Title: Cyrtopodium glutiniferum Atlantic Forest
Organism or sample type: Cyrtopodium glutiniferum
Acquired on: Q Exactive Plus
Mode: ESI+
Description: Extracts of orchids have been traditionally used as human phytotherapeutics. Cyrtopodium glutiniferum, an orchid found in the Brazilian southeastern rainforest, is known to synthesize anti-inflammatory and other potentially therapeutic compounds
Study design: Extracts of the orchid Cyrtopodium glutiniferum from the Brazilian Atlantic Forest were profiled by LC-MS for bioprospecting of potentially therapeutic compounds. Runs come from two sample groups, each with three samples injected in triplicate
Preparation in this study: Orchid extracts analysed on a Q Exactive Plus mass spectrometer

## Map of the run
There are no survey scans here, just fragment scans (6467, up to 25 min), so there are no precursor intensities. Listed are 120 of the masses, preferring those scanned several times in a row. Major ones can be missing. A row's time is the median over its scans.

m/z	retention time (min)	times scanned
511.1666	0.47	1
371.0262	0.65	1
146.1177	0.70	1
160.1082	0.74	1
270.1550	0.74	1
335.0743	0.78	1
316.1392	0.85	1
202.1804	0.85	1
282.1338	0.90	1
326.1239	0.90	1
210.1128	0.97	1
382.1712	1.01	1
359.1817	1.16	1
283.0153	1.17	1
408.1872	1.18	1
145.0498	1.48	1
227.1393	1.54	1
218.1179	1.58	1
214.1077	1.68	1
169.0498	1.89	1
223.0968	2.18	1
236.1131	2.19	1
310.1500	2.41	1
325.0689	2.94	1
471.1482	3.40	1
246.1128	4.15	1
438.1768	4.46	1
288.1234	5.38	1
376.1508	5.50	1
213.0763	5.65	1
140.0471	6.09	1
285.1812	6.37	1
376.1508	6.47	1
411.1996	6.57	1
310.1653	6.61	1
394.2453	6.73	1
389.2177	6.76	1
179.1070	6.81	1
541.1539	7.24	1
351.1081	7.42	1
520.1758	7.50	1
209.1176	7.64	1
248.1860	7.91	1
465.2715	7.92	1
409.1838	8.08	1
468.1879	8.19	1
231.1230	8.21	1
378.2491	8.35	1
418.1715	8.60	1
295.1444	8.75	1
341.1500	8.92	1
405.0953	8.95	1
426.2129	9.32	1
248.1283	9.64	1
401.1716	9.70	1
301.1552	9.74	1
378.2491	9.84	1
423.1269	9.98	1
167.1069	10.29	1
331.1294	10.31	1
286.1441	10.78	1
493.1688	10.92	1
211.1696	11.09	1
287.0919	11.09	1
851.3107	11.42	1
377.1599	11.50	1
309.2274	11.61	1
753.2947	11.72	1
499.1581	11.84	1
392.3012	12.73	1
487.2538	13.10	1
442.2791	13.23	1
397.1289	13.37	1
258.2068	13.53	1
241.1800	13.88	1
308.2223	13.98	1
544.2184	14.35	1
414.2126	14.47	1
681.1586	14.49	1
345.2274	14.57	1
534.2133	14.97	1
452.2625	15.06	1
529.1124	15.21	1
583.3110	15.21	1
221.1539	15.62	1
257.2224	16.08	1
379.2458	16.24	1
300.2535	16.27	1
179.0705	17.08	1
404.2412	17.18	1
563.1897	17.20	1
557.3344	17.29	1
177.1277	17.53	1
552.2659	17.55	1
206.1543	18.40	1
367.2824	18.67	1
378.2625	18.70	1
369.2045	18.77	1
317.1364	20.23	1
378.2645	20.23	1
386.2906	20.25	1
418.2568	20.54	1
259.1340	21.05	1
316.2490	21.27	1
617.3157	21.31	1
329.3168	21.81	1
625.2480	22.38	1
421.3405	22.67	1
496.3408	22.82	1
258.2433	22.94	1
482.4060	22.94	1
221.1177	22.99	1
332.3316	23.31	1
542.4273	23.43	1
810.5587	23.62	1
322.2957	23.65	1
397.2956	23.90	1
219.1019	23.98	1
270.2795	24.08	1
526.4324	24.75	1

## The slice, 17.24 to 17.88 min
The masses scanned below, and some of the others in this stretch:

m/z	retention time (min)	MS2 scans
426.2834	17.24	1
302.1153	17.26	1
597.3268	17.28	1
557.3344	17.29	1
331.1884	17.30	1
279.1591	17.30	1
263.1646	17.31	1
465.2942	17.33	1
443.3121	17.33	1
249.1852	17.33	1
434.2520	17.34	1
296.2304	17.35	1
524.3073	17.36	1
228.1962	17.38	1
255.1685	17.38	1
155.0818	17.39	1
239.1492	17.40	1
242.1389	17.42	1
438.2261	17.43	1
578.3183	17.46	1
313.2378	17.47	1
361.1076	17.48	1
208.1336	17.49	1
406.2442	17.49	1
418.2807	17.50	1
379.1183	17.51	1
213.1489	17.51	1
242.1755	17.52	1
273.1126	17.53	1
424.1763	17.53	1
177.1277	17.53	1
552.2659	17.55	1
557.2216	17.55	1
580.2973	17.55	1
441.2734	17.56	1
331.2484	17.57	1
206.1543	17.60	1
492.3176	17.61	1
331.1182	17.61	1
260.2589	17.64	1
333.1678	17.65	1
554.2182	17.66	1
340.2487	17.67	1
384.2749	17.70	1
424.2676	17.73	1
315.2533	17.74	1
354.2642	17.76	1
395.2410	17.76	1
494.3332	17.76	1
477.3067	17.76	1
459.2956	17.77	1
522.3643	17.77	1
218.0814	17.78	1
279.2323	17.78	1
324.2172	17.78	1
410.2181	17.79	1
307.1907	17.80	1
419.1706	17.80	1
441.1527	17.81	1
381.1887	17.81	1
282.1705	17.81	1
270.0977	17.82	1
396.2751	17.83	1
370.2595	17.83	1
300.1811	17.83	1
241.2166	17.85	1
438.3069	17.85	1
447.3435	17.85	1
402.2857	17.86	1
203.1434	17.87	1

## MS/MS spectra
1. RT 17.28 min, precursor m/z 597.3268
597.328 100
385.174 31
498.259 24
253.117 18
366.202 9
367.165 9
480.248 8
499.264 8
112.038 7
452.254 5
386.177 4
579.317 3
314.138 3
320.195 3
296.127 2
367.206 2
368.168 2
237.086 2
Likely formula C30H46N4O7 ([M+Na]+, ion C30H46N4NaO7+).
Peak assignments: 112.038 C3H7NNaO2+ | 237.086 C9H14N2NaO4+ | 253.117 C10H18N2NaO4+ | 296.127 C16H19NNaO3+ | 314.138 C16H21NNaO4+ | 320.195 C15H27N3NaO3+ | 366.202 C16H29N3NaO5+ | 367.165 C19H24N2NaO4+ | 452.254 C24H35N3NaO4+ loss of C6H11NO3 | 480.248 C25H35N3NaO5+ loss of C5H11NO2 | 498.259 C25H37N3NaO6+ loss of C5H9NO | 579.317 C30H44N4NaO6+ loss of H2O | 597.328 C30H46N4NaO7+ precursor

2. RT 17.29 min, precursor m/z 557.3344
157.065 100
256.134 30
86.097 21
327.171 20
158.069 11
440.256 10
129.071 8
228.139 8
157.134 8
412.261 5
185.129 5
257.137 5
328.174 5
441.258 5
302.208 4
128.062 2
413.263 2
Likely formula C30H44N4O6 ([M+H]+, ion C30H45N4O6+).
Peak assignments: 86.097 C5H12N+ | 129.071 C10H9+ | 157.065 C11H9O+ | 157.134 C8H17N2O+ | 185.129 C9H17N2O2+ | 228.139 C15H18NO+ | 256.134 C16H18NO2+ | 327.171 C19H23N2O3+ | 412.261 C24H34N3O3+ loss of C6H11NO3 | 440.256 C25H34N3O4+ loss of C5H11NO2

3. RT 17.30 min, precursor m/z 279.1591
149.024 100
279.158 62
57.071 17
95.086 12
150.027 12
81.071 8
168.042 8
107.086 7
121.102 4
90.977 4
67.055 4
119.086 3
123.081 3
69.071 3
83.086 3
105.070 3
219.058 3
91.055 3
Formula C16H22O4, ion [M+H]+. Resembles Dibutyl phthalate (CCCCOC(=O)c1ccccc1C(=O)OCCCC) but not peak for peak; possibly an isomer. Alternative with the same formula: Diisobutyl phthalate (CC(C)COC(=O)c1ccccc1C(=O)OCC(C)C).
Peak assignments: 57.071 C4H9+ | 67.055 C5H7+ | 69.071 C5H9+ | 81.071 C6H9+ loss of C10H14O4 | 95.086 C7H11+ loss of C9H12O4 | 105.070 C8H9+ loss of C8H14O4 | 119.086 C9H11+ loss of C7H12O4 | 121.102 C9H13+ loss of C7H10O4 | 149.024 C8H5O3+ loss of C8H18O | 279.158 C16H23O4+ precursor

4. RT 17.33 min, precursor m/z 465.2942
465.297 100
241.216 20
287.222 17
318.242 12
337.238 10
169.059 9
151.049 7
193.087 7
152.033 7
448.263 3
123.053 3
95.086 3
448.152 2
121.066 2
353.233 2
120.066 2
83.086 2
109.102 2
Likely formula C23H42N2O6 ([M+Na]+, ion C23H42N2NaO6+). Likely class: Carboxylic acids and derivatives.
Peak assignments: 83.086 C6H11+ | 95.086 C7H11+ | 109.102 C8H13+ | 120.066 C4H10NO3+ | 121.066 C8H9O+ | 123.053 C4H8N2NaO+ | 151.049 C5H8N2NaO2+ | 152.033 C5H7NNaO3+ | 169.059 C5H10N2NaO3+ | 193.087 C11H13O3+ | 318.242 C18H33NNaO2+ loss of C5H9NO4 | 353.233 C20H33O5+ loss of C3H9N2NaO | 465.297 C23H42N2NaO6+ precursor

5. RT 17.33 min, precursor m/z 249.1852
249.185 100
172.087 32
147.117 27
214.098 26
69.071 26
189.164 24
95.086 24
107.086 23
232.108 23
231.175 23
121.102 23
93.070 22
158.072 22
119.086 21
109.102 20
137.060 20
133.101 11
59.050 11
Losses from the precursor: H2O to 231.175, C2H4O2 to 189.164. Small ions: 121.102 C9H13+, 119.086 C9H11+, 109.102 C8H13+, 107.086 C8H11+, 95.086 C7H11+, 93.070 C7H9+, 69.071 C5H9+.

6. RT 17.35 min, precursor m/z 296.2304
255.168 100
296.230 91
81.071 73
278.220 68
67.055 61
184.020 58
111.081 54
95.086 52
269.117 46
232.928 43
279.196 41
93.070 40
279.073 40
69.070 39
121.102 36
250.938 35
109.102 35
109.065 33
Ion formula probably C18H31O3+. What was isolated is the M+1 isotope of that ion.

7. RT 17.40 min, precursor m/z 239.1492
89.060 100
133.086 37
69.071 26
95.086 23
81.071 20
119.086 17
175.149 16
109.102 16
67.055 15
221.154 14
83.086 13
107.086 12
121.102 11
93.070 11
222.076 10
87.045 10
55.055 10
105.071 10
Likely formula C10H22O6 ([M+H]+, ion C10H23O6+).
Chance of each structure for C10H22O6 [M+H]+: 20% pentaethylene glycol, OCCOCCOCCOCCOCCO | 80% none of these
Peak assignments: 55.055 C4H7+ | 67.055 C5H7+ | 69.071 C5H9+ | 81.071 C6H9+ | 83.086 C6H11+ | 87.045 C4H7O2+ | 89.060 C4H9O2+ loss of C6H14O4 | 93.070 C7H9+ | 95.086 C7H11+ | 105.071 C8H9+ | 107.086 C8H11+ | 109.102 C8H13+ | 119.086 C9H11+ | 121.102 C9H13+ | 133.086 C6H13O3+ loss of C4H10O3

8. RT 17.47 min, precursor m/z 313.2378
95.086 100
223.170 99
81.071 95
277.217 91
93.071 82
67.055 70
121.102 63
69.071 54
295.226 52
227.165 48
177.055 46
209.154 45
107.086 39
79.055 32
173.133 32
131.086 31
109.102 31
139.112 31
Composition C18H33O4+; not identified further.
Peak assignments: 67.055 C5H7+ | 69.071 C5H9+ | 79.055 C6H7+ | 81.071 C6H9+ | 93.071 C7H9+ | 95.086 C7H11+ | 107.086 C8H11+ | 109.102 C8H13+ | 121.102 C9H13+ loss of C9H20O4 | 131.086 C10H11+ | 139.112 C9H15O+ loss of C9H18O3 | 209.154 C13H21O2+ loss of C5H12O2 | 223.170 C14H23O2+ loss of C4H10O2 | 227.165 C13H23O3+ loss of C5H10O | 277.217 C18H29O2+ loss of 2 H2O

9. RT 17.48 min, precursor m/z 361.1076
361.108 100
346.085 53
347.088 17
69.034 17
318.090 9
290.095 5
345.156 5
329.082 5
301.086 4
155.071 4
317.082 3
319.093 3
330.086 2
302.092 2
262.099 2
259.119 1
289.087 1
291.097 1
Composition C22H17O5+; not identified further.
Chance of each structure for C22H16O5 [M+H]+: 12% latinone, COC1=CC(=O)c2cc(-c3ccccc3)c3cc(O)c(OC)cc3c2C1=O | 4% COc1ccc(C=C2c3cccc(O)c3C(=O)c3c(O)cccc32)cc1O | 84% none of these
Peak assignments: 69.034 C4H5O+ | 290.095 C19H14O3+• | 301.086 C20H13O3+ loss of C2H4O2 | 317.082 C20H13O4+ loss of C2H4O | 318.090 C20H14O4+• | 329.082 C21H13O4+ loss of CH4O | 346.085 C21H14O5+• | 361.108 C22H17O5+ precursor

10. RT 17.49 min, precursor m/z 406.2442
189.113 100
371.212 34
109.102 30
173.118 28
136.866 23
Likely formula C19H32O8 ([M+NH4]+, ion C19H36NO8+). A better scan would help confirm this.
Chance of each structure for C19H32O8 [M+NH4]+: 18% 9-(8-carboxyoctanoyloxymethoxy)-9-oxononanoic acid, O=C(O)CCCCCCCC(=O)OCOC(=O)CCCCCCCC(=O)O | 3% O=C(O)CCCCCCCC(=O)OC(CCCCCCCC(=O)O)C(=O)O (in silico) | 79% none of these
Peak assignments: 109.102 C8H13+ | 173.118 C9H17O3+ | 189.113 C9H17O4+

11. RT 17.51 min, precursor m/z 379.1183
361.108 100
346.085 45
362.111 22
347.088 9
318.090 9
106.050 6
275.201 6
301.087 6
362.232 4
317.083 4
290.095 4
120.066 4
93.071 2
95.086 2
Ion formula probably C22H19O6+.
Peak assignments: 301.087 C20H13O3+ loss of C2H6O3 | 317.083 C20H13O4+ loss of C2H6O2 | 346.085 C21H14O5+• | 361.108 C22H17O5+ loss of H2O

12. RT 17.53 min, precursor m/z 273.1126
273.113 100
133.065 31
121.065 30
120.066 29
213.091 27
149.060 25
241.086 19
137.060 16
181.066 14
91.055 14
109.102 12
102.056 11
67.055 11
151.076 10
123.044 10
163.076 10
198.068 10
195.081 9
Composition C16H17O4+; not identified further.
Peak assignments: 67.055 C5H7+ | 91.055 C7H7+ loss of C9H10O4 | 109.102 C8H13+ loss of C8H4O4 | 121.065 C8H9O+ loss of C8H8O3 | 123.044 C7H7O2+ loss of C9H10O2 | 133.065 C9H9O+ loss of C7H8O3 | 137.060 C8H9O2+ loss of C8H8O2 | 149.060 C9H9O2+ loss of C7H8O2 | 151.076 C9H11O2+ loss of C7H6O2 | 163.076 C10H11O2+ loss of C6H6O2 | 181.066 C13H9O+ loss of C3H8O3 | 195.081 C14H11O+ loss of C2H6O3 | 198.068 C13H10O2+• | 213.091 C14H13O2+ loss of C2H4O2 | 241.086 C15H13O3+ loss of CH4O | 273.113 C16H17O4+ precursor

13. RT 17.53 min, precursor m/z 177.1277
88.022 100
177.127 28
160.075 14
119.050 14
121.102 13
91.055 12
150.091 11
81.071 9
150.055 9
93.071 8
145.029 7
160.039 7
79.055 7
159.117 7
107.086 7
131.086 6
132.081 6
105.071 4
Ion formula probably C12H17O+. Some main peaks are unassigned, so the spectrum may be mixed.

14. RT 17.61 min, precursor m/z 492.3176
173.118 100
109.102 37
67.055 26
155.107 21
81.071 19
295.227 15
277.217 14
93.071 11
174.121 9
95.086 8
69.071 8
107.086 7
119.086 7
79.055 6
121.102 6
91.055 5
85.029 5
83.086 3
Likely formula C24H42O9 ([M+NH4]+, ion C24H46NO9+).
Peak assignments: 67.055 C5H7+ | 69.071 C5H9+ | 79.055 C6H7+ | 81.071 C6H9+ | 85.029 C4H5O2+ | 91.055 C7H7+ | 93.071 C7H9+ | 95.086 C7H11+ | 107.086 C8H11+ | 109.102 C8H13+ | 119.086 C9H11+ | 121.102 C9H13+ | 155.107 C9H15O2+ | 173.118 C9H17O3+ | 295.227 C18H31O3+ loss of C6H15NO6

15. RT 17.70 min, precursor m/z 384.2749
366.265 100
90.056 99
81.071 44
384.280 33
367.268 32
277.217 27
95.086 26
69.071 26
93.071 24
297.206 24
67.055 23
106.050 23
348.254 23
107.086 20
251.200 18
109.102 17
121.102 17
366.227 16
Likely formula C21H37NO5 ([M+H]+, ion C21H38NO5+).
Peak assignments: 67.055 C5H7+ | 69.071 C5H9+ | 81.071 C6H9+ | 90.056 C3H8NO2+ | 93.071 C7H9+ | 95.086 C7H11+ | 106.050 C3H8NO3+ | 107.086 C8H11+ | 109.102 C8H13+ | 121.102 C9H13+ | 277.217 C18H29O2+ loss of C3H9NO3 | 366.265 C21H36NO4+ loss of H2O | 384.280 C21H38NO5+ precursor

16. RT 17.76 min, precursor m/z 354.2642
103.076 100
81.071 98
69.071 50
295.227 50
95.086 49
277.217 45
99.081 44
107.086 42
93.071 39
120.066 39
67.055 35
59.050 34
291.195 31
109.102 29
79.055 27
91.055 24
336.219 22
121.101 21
Composition C20H36NO4+; not identified further.
Peak assignments: 59.050 C3H7O+ | 67.055 C5H7+ | 69.071 C5H9+ | 79.055 C6H7+ | 81.071 C6H9+ | 91.055 C7H7+ | 93.071 C7H9+ | 95.086 C7H11+ | 99.081 C6H11O+ | 103.076 C5H11O2+ | 107.086 C8H11+ | 109.102 C8H13+ | 120.066 C4H10NO3+ | 121.101 C9H13+ | 277.217 C18H29O2+ loss of C2H7NO2 | 295.227 C18H31O3+ loss of C2H5NO

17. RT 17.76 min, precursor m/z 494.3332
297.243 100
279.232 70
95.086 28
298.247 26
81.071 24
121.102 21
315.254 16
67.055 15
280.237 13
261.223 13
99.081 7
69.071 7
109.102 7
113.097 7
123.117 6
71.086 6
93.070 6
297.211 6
Likely formula C24H44O9 ([M+NH4]+, ion C24H48NO9+).
Peak assignments: 67.055 C5H7+ | 69.071 C5H9+ | 71.086 C5H11+ | 81.071 C6H9+ | 93.070 C7H9+ | 95.086 C7H11+ | 99.081 C6H11O+ | 109.102 C8H13+ | 113.097 C7H13O+ | 121.102 C9H13+ | 123.117 C9H15+ | 261.223 C18H29O+ | 297.243 C18H33O3+ loss of C6H15NO6 | 315.254 C18H35O4+ loss of C6H13NO5

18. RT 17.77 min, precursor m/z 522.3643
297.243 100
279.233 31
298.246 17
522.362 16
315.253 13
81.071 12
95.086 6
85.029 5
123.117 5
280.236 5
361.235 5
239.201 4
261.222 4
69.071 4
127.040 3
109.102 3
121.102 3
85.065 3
Small ions: 95.086 C7H11+, 85.029 C4H5O2+, 81.071 C6H9+.

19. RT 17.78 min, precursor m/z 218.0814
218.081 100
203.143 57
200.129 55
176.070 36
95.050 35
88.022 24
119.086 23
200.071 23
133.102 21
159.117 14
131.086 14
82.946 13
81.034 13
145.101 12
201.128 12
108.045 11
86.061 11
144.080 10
Ion formula probably C12H12NO3+. A better scan would help confirm this.

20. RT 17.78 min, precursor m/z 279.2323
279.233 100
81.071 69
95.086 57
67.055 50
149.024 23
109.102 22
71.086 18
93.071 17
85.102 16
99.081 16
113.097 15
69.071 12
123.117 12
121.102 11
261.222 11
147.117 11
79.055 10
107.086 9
Composition C18H31O2+; not identified further.
Peak assignments: 67.055 C5H7+ | 69.071 C5H9+ | 71.086 C5H11+ | 79.055 C6H7+ | 81.071 C6H9+ loss of C12H22O2 | 85.102 C6H13+ loss of C12H18O2 | 93.071 C7H9+ loss of C11H22O2 | 95.086 C7H11+ loss of C11H20O2 | 99.081 C6H11O+ loss of C12H20O | 107.086 C8H11+ loss of C10H20O2 | 109.102 C8H13+ loss of C10H18O2 | 113.097 C7H13O+ loss of C11H18O | 121.102 C9H13+ loss of C9H18O2 | 123.117 C9H15+ loss of C9H16O2 | 147.117 C11H15+ loss of C7H16O2 | 261.222 C18H29O+ loss of H2O | 279.233 C18H31O2+ precursor

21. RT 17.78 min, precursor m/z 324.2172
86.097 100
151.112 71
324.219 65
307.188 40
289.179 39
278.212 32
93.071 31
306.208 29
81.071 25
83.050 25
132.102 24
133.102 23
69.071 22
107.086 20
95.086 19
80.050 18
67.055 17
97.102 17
[M+H]+ of C18H29NO4; a weak lead is JA-L-Ile, CCC=CCC1C(=O)CCC1CC(=O)NC(C(=O)O)C(C)CC or something close to it.
Peak assignments: 67.055 C5H7+ | 69.071 C5H9+ | 80.050 C5H6N+ | 81.071 C6H9+ | 83.050 C5H7O+ | 86.097 C5H12N+ | 93.071 C7H9+ | 95.086 C7H11+ | 97.102 C7H13+ | 107.086 C8H11+ | 132.102 C6H14NO2+ loss of C12H16O2 | 133.102 C10H13+ loss of C8H17NO4 | 151.112 C10H15O+ loss of C8H15NO3 | 278.212 C17H28NO2+ loss of CH2O2 | 306.208 C18H28NO3+ loss of H2O | 324.219 C18H30NO4+ precursor

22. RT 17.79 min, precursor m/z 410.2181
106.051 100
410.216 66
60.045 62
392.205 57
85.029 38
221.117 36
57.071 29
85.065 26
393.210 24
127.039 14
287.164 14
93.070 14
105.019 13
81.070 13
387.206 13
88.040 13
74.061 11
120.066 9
Small ions: 127.039 C6H7O3+, 120.066 C4H10NO3+, 106.051 C3H8NO3+, 105.019 C3H5O4+, 93.070 C7H9+, 88.040 C3H6NO2+, 85.065 C5H9O+, 85.029 C4H5O2+, 81.070 C6H9+, 74.061 C3H8NO+.

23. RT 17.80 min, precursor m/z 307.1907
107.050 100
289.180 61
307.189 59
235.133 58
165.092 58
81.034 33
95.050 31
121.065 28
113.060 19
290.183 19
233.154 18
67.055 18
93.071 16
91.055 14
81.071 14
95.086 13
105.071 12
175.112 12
Elutes with scan 21, and the two masses fit one molecule, C18H29NO4, as [M+H]+ there and [M+H-NH3]+ here. From this scan alone: Losses from the precursor: H2O to 289.180. Small ions: 121.065 C8H9O+, 113.060 C6H9O2+, 107.050 C7H7O+, 105.071 C8H9+, 95.086 C7H11+, 95.050 C6H7O+, 93.071 C7H9+, 91.055 C7H7+, 81.071 C6H9+, 81.034 C5H5O+.

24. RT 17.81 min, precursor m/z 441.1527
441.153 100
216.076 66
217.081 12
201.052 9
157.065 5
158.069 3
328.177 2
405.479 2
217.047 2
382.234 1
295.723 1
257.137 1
Composition C22H26NaO8+; not identified further. Another ion of the same compound would help confirm this.
Peak assignments: 157.065 C11H9O+ | 201.052 C10H10NaO3+ | 216.076 C11H13NaO3+• | 441.153 C22H26NaO8+ precursor

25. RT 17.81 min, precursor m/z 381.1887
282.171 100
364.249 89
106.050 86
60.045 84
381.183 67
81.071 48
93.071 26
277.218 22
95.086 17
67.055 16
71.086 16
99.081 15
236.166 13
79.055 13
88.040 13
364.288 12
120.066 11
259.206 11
Small ions: 120.066 C4H10NO3+, 106.050 C3H8NO3+, 99.081 C6H11O+, 95.086 C7H11+, 93.071 C7H9+, 88.040 C3H6NO2+, 79.055 C6H7+, 71.086 C5H11+, 67.055 C5H7+.

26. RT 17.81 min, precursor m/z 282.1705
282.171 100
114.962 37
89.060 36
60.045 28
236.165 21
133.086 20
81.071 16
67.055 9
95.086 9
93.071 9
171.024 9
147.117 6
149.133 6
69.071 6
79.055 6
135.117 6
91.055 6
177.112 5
Composition C15H24NO4+; not identified further.
Peak assignments: 60.045 C2H6NO+ | 67.055 C5H7+ | 69.071 C5H9+ | 79.055 C6H7+ | 81.071 C6H9+ | 91.055 C7H7+ loss of C8H17NO4 | 93.071 C7H9+ loss of C8H15NO4 | 95.086 C7H11+ loss of C8H13NO4 | 135.117 C10H15+ loss of C5H9NO4 | 147.117 C11H15+ loss of C4H9NO4 | 149.133 C11H17+ loss of C4H7NO4 | 236.165 C14H22NO2+ loss of CH2O2 | 282.171 C15H24NO4+ precursor

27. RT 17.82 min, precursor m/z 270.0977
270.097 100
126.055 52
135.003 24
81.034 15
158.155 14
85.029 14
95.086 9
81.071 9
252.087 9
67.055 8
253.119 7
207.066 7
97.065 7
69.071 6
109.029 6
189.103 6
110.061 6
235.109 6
Ion formula probably C12H16NO6+.
Peak assignments: 67.055 C5H7+ | 69.071 C5H9+ | 81.034 C5H5O+ loss of C7H11NO5 | 81.071 C6H9+ loss of C6H7NO6 | 85.029 C4H5O2+ loss of C8H11NO4 | 95.086 C7H11+ loss of C5H5NO6 | 97.065 C6H9O+ loss of C6H7NO5 | 109.029 C6H5O2+ loss of C6H11NO4 | 110.061 C6H8NO+ loss of C6H8O5 | 126.055 C6H8NO2+ loss of C6H8O4 | 207.066 C11H11O4+ loss of CH5NO2 | 252.087 C12H14NO5+ loss of H2O | 270.097 C12H16NO6+ precursor

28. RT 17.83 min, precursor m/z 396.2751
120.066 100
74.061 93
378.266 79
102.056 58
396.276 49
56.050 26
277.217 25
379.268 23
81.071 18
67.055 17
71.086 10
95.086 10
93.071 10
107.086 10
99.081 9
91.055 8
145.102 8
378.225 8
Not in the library, but it fragments like FA 18:3 amide of threonine offset by +15.9949 = +O. So [M+H]+ of C22H37NO5. The scaffold is a hypothesis.
Peak assignments: 56.050 C3H6N+ | 67.055 C5H7+ | 74.061 C3H8NO+ | 81.071 C6H9+ | 91.055 C7H7+ | 93.071 C7H9+ | 95.086 C7H11+ | 99.081 C6H11O+ | 102.056 C4H8NO2+ | 107.086 C8H11+ | 120.066 C4H10NO3+ | 145.102 C11H13+ | 277.217 C18H29O2+ loss of C4H9NO3 | 378.266 C22H36NO4+ loss of H2O | 396.276 C22H38NO5+ precursor

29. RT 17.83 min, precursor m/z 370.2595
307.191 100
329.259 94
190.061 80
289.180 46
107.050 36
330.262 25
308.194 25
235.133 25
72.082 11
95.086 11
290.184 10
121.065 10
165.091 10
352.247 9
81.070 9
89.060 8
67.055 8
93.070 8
Ion formula probably C20H36NO5+.

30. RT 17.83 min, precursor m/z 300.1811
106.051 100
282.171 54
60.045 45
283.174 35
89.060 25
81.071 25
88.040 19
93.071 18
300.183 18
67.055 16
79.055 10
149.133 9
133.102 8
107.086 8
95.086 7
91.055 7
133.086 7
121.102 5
Composition C15H26NO5+; not identified further.
Peak assignments: 60.045 C2H6NO+ | 67.055 C5H7+ | 79.055 C6H7+ | 81.071 C6H9+ | 88.040 C3H6NO2+ | 89.060 C4H9O2+ | 91.055 C7H7+ | 93.071 C7H9+ | 95.086 C7H11+ | 106.051 C3H8NO3+ loss of C12H18O2 | 107.086 C8H11+ loss of C7H15NO5 | 121.102 C9H13+ loss of C6H13NO5 | 133.086 C6H13O3+ loss of C9H13NO2 | 133.102 C10H13+ loss of C5H13NO5 | 149.133 C11H17+ loss of C4H9NO5 | 282.171 C15H24NO4+ loss of H2O | 300.183 C15H26NO5+ precursor

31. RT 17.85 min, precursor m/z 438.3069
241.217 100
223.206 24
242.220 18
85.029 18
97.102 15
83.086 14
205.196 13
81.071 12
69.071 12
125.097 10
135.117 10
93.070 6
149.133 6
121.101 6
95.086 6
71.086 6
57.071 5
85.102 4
Likely formula C21H40O8 ([M+NH4]+, ion C21H44NO8+).
Peak assignments: 57.071 C4H9+ | 69.071 C5H9+ | 71.086 C5H11+ | 81.071 C6H9+ | 83.086 C6H11+ | 85.029 C4H5O2+ | 85.102 C6H13+ | 93.070 C7H9+ | 95.086 C7H11+ | 97.102 C7H13+ | 121.101 C9H13+ | 125.097 C8H13O+ | 135.117 C10H15+ | 149.133 C11H17+ | 205.196 C15H25+ | 223.206 C15H27O+ | 241.217 C15H29O2+ loss of C6H15NO6

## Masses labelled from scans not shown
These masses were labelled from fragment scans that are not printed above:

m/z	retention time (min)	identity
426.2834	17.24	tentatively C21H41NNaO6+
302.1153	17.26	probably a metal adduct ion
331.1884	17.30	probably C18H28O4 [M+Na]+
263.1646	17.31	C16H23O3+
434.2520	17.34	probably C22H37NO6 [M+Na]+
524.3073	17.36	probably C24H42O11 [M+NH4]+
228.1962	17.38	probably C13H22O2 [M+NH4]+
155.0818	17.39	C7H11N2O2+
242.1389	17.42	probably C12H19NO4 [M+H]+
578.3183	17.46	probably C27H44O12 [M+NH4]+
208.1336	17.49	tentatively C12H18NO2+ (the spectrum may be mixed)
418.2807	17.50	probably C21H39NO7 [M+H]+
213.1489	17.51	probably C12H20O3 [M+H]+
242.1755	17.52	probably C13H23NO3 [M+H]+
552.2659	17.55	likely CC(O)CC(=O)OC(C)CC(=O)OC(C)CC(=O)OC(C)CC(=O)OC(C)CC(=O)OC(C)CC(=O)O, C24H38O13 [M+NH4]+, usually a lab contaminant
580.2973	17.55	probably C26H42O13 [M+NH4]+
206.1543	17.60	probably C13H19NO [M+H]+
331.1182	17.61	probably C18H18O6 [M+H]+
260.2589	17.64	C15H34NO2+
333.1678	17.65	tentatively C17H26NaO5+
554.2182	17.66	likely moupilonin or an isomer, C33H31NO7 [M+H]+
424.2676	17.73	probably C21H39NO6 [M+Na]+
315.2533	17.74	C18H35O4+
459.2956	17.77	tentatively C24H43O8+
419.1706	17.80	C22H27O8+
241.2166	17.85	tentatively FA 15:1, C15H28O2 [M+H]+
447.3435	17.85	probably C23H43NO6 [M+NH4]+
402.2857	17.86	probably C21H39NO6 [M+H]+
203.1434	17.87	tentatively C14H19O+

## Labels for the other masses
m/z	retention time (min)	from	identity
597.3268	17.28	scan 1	probably C30H46N4O7 [M+Na]+
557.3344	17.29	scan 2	probably C30H44N4O6 [M+H]+
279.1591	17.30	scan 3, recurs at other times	tentatively Dibutyl phthalate or an isomer, C16H22O4 [M+H]+, usually a lab contaminant (perhaps background, or a peak's tail)
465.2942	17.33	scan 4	probably C23H42N2O6 [M+Na]+
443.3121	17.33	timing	probably [M+H]+ of the molecule that gives 465.2942 (C23H42N2O6)
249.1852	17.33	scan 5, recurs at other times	unknown (perhaps background, or a peak's tail)
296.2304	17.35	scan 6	perhaps an isotope peak of C18H31O3+
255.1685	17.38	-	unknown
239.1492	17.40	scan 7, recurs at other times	probably C10H22O6 [M+H]+ (perhaps background, or a peak's tail)
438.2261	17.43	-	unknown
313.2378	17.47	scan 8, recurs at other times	C18H33O4+ (perhaps background, or a peak's tail)
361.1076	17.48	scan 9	C22H17O5+
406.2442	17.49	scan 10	probably C19H32O8 [M+NH4]+
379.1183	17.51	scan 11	tentatively C22H19O6+
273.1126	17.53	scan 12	C16H17O4+
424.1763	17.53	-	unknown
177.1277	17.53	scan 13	tentatively C12H17O+ (the spectrum may be mixed)
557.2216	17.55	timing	probably [M+Na]+ of the molecule that gives 552.2659 (C24H38O13), usually a lab contaminant
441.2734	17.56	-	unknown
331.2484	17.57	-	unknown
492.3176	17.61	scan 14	probably C24H42O9 [M+NH4]+
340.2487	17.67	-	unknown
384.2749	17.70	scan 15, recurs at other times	probably C21H37NO5 [M+H]+ (perhaps background, or a peak's tail)
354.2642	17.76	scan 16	C20H36NO4+
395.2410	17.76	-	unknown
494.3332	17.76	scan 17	probably C24H44O9 [M+NH4]+
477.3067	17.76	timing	probably [M+H]+ of the molecule that gives 494.3332 (C24H44O9)
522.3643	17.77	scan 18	unknown
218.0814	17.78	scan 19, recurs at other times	tentatively C12H12NO3+ (perhaps background, or a peak's tail)
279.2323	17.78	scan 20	C18H31O2+
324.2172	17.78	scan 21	tentatively JA-L-Ile or an isomer, C18H29NO4 [M+H]+
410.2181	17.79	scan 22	unknown
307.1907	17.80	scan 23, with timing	probably [M+H-NH3]+ of the molecule that gives 324.2172 (tentatively JA-L-Ile or an isomer)
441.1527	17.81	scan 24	probably C22H26NaO8+
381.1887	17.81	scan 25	unknown
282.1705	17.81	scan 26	C15H24NO4+
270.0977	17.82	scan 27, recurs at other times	tentatively C12H16NO6+ (perhaps background, or a peak's tail)
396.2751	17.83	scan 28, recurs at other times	probably C22H37NO5 [M+H]+ (perhaps background, or a peak's tail)
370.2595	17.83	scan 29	tentatively C20H36NO5+
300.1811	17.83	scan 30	C15H26NO5+
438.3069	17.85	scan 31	probably C21H40O8 [M+NH4]+

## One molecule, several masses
- At 17.33 min, 2 masses probably come from one molecule, C23H42N2O6: 465.2942 [M+Na]+ and 443.3121 [M+H]+.
- At 17.55 min, 2 masses probably come from one molecule, likely CC(O)CC(=O)OC(C)CC(=O)OC(C)CC(=O)OC(C)CC(=O)OC(C)CC(=O)OC(C)CC(=O)O (C24H38O13), usually a lab contaminant: 552.2659 [M+NH4]+ and 557.2216 [M+Na]+.
- At 17.76 min, 2 masses probably come from one molecule, C24H44O9: 494.3332 [M+NH4]+ and 477.3067 [M+H]+.
- At 17.78 min, 2 masses probably come from one molecule, tentatively JA-L-Ile or an isomer (C18H29NO4): 324.2172 [M+H]+ and 307.1907 [M+H-NH3]+.